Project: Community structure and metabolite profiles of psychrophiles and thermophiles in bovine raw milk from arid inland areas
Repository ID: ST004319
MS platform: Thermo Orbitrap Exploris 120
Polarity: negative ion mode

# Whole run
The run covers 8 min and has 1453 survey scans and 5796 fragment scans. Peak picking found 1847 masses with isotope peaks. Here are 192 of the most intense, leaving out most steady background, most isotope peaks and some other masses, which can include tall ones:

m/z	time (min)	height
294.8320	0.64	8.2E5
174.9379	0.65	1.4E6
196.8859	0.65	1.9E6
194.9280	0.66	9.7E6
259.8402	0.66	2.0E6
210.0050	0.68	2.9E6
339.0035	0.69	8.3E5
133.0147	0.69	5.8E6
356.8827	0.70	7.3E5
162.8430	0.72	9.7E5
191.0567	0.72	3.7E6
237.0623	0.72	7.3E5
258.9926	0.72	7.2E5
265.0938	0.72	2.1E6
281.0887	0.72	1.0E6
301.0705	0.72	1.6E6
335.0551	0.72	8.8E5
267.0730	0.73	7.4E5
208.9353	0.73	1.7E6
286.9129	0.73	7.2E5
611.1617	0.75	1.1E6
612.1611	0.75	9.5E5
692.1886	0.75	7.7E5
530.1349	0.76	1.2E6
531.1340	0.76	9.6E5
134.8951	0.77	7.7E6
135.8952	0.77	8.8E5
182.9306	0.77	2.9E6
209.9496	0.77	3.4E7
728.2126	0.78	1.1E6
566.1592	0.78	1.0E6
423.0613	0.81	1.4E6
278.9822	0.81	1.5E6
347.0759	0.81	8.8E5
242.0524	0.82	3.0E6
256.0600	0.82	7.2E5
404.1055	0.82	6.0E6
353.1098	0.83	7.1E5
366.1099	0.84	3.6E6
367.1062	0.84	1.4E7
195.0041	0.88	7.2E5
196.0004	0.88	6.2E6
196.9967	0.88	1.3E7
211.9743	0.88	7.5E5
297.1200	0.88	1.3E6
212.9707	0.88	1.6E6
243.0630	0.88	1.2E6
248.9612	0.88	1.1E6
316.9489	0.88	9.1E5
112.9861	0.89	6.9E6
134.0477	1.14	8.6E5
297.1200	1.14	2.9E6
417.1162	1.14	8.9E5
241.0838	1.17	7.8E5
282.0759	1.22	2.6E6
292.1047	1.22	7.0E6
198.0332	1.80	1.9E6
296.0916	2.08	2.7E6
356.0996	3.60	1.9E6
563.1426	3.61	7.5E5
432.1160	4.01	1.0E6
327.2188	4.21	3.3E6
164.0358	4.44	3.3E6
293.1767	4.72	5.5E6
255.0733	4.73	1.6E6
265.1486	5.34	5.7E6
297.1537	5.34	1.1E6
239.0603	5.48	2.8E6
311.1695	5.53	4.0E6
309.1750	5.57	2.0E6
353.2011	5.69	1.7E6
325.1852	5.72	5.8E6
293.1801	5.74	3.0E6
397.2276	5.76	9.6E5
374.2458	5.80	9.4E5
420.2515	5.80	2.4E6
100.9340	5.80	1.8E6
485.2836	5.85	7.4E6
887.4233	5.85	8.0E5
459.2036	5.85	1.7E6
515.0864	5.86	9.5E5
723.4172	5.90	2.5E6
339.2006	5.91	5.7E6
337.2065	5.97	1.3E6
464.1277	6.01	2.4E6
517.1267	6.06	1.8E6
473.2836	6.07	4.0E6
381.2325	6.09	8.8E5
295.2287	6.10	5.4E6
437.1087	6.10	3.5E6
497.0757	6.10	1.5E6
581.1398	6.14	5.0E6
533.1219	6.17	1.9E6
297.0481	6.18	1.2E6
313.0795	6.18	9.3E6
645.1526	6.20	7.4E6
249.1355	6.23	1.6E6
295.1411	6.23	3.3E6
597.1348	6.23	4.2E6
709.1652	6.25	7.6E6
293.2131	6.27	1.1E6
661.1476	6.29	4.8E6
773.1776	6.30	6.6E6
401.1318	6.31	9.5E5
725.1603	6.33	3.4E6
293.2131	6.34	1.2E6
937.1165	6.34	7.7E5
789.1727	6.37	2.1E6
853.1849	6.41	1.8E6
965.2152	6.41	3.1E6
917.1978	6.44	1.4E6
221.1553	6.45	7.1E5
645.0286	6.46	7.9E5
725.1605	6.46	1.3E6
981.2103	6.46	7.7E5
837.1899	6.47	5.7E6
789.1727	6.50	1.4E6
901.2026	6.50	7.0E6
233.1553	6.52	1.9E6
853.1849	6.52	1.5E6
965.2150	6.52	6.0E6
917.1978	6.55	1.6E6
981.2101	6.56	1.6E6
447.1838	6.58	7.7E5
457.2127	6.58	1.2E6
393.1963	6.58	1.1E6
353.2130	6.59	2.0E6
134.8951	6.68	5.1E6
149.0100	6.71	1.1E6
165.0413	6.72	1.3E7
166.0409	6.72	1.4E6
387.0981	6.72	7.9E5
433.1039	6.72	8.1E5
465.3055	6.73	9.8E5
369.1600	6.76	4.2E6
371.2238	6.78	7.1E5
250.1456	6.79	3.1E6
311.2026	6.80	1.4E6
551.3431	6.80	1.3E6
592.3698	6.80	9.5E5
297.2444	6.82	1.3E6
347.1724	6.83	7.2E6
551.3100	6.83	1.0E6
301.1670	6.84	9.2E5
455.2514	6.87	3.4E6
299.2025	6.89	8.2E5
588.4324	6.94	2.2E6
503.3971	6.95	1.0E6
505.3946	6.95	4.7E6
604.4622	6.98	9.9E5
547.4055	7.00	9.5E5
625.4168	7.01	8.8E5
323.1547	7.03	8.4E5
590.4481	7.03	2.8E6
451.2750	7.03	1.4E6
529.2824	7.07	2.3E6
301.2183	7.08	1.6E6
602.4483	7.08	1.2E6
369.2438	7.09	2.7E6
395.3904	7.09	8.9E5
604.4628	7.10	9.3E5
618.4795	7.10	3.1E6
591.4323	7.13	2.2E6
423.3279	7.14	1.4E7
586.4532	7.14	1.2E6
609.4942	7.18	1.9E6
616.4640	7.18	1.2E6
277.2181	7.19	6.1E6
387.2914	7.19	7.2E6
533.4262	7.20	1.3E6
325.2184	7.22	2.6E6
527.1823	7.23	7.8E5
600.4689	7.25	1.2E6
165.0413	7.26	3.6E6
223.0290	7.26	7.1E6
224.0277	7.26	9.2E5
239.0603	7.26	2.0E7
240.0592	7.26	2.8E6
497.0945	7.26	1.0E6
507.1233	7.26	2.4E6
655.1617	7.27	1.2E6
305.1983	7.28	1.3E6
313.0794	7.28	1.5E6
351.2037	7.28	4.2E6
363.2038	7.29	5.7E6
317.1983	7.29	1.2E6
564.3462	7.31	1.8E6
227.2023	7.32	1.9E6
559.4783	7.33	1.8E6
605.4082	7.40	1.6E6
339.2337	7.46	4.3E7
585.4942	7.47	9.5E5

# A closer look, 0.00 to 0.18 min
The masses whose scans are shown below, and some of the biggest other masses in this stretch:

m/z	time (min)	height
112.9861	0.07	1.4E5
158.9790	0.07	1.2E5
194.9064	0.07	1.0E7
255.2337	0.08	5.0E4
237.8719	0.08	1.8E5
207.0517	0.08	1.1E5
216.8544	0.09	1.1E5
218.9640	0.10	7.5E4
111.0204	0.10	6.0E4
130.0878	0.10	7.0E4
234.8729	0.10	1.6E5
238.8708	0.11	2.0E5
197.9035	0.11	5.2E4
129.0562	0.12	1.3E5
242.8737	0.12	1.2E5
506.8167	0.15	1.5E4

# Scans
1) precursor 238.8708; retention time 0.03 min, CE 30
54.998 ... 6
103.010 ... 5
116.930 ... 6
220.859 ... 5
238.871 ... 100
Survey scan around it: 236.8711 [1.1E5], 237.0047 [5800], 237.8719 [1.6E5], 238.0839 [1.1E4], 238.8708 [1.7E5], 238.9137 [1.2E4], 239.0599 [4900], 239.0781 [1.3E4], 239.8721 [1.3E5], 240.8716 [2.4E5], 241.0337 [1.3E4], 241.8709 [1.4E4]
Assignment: Likely inorganic or metal-containing ion. This scan alone may not settle the call. Confidence 0.78.

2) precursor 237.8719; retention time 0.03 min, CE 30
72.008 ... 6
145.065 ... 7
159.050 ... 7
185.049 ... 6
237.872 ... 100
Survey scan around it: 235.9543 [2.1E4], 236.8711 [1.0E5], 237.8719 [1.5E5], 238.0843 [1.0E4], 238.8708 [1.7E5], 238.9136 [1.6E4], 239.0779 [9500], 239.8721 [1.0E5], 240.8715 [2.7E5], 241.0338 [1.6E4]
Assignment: Likely inorganic or metal-containing ion. This scan alone may not settle the call. Confidence 0.78.

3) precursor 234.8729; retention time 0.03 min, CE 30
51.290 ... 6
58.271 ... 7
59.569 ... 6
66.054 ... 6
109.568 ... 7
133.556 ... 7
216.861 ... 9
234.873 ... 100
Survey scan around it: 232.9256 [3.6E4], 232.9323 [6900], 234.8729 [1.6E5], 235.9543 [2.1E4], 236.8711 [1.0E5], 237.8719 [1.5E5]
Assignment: Likely inorganic or metal-containing ion. This scan alone may not settle the call. Confidence 0.78.

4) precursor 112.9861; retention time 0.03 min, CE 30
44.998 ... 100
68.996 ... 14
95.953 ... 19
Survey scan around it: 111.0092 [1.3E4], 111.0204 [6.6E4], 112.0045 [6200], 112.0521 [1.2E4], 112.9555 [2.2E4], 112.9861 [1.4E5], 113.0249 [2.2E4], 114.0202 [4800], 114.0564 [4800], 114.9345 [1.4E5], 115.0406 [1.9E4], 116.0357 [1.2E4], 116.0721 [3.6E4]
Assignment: Ion formula C2F3O2-; adduct and structure open. Much of the strong signal is not assigned to this ion.

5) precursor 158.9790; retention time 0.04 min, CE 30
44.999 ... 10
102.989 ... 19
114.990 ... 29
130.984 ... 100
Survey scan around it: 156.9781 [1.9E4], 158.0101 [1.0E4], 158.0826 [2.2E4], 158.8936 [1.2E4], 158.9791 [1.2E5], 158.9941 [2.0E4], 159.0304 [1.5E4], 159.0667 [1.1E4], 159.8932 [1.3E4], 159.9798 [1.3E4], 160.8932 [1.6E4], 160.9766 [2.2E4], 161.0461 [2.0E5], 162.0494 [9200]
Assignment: Reads as magnesium adduct ion (MgC3H3O6-). Confidence 0.86.

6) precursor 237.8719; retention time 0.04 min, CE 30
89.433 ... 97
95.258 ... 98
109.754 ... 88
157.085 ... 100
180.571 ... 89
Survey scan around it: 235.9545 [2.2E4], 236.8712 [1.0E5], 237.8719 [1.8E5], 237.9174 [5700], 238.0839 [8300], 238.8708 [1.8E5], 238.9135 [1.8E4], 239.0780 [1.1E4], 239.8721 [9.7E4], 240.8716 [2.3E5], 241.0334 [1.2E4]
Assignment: Likely inorganic or metal-containing ion. This scan alone may not settle the call. Confidence 0.78.

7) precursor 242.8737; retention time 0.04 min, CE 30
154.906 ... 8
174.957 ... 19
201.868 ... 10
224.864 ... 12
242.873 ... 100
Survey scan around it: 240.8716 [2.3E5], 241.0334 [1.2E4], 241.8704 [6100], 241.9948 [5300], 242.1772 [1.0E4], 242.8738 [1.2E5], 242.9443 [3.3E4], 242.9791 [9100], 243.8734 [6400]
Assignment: Likely inorganic or metal-containing ion. Confidence 0.65.

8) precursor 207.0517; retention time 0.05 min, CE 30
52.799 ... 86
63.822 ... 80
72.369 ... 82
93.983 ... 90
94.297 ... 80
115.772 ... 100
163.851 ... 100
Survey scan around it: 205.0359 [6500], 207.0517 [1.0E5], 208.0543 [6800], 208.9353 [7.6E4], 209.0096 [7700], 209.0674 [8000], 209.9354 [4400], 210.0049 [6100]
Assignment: Ion formula C7H11O7-; adduct and structure open. This scan alone may not settle the call. Much of the strong signal is not assigned to this ion.

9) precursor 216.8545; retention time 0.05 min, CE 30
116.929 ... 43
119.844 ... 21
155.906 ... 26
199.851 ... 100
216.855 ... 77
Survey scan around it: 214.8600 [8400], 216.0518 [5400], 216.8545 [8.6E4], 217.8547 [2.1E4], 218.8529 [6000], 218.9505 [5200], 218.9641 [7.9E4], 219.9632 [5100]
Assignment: Likely inorganic or metal-containing ion. Confidence 0.65.

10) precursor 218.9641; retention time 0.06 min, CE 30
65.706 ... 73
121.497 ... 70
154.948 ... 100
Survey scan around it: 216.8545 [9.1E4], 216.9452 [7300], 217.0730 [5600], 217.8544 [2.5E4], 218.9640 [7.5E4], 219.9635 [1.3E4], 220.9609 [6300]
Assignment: Likely inorganic or metal-containing ion. This scan alone may not settle the call. Confidence 0.78.

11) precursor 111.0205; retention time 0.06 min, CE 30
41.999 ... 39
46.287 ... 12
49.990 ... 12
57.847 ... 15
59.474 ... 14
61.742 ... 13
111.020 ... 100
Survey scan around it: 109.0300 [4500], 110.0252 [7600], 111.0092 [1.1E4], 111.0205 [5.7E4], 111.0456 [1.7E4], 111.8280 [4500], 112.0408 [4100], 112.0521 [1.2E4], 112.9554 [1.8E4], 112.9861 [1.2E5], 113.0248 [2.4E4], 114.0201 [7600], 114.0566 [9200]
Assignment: Ion formula C4H3N2O2-; adduct and structure open. This scan alone may not settle the call.

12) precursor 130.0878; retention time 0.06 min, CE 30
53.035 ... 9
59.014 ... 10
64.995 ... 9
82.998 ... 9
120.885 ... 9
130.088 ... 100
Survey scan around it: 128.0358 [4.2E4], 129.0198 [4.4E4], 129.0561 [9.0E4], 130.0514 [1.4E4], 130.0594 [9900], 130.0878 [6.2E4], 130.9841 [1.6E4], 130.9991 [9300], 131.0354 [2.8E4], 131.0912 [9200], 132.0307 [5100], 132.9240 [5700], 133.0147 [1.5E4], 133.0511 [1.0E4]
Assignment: Likely formula C6H13NO2 ([M-H]-, ion C6H12NO2-).

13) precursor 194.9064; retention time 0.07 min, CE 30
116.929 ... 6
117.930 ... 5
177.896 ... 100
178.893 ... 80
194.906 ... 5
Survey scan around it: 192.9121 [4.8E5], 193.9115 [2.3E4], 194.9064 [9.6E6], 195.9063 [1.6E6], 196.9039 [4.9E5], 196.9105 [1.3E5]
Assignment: Likely inorganic or metal-containing ion. Confidence 0.80.

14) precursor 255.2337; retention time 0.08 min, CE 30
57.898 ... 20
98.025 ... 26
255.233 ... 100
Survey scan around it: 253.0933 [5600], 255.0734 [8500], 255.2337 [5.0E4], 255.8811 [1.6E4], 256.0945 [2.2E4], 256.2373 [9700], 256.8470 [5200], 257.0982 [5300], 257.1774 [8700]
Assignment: Ion formula C16H31O2-; adduct and structure open. This scan alone may not settle the call.

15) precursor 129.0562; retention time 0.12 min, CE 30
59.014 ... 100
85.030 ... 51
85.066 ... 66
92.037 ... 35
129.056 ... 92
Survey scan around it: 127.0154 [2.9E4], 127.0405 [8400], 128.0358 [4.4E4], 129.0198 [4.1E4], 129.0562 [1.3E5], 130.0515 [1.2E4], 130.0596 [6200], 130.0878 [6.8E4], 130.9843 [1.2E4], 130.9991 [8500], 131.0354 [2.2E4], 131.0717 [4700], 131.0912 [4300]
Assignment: Ion formula C6H9O3-; adduct and structure open. Confidence 1.00.
Assigned peaks:
- 59.014 = C2H3O2- (C4H6O lost)
- 85.030 = C4H5O2- (C2H4O lost)
- 85.066 = C5H9O- (CO2 lost)
- 129.056 = precursor

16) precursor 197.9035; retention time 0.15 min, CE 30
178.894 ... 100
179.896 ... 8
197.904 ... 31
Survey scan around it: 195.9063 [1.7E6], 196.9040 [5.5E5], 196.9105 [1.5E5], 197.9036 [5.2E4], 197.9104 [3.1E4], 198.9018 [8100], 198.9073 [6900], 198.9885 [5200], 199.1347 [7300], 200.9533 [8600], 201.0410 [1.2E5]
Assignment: Likely inorganic or metal-containing ion. This scan alone may not settle the call. Confidence 0.78.

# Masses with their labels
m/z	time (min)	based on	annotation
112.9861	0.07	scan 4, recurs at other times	probably C2F3O2- (the spectrum may be mixed) (perhaps background, or a peak's tail)
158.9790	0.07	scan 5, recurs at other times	probably a magnesium adduct ion (perhaps background, or a peak's tail)
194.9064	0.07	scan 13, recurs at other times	probably an inorganic or metal-containing ion (perhaps background, or a peak's tail)
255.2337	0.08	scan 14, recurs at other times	probably C16H31O2- (perhaps background, or a peak's tail)
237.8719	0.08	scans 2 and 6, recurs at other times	probably an inorganic or metal-containing ion (perhaps background, or a peak's tail)
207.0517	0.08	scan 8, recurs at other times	probably C7H11O7- (the spectrum may be mixed) (perhaps background, or a peak's tail)
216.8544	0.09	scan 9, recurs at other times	probably an inorganic or metal-containing ion (perhaps background, or a peak's tail)
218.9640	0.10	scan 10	probably an inorganic or metal-containing ion
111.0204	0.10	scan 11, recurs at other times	probably C4H3N2O2- (perhaps background, or a peak's tail)
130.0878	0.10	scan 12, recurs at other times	probably C6H13NO2 [M-H]- (perhaps background, or a peak's tail)
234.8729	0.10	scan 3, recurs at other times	probably an inorganic or metal-containing ion (perhaps background, or a peak's tail)
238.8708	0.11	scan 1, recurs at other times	probably an inorganic or metal-containing ion (perhaps background, or a peak's tail)
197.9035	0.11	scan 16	probably an inorganic or metal-containing ion
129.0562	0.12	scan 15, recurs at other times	C6H9O3- (perhaps background, or a peak's tail)
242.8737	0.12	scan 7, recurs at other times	probably an inorganic or metal-containing ion (perhaps background, or a peak's tail)
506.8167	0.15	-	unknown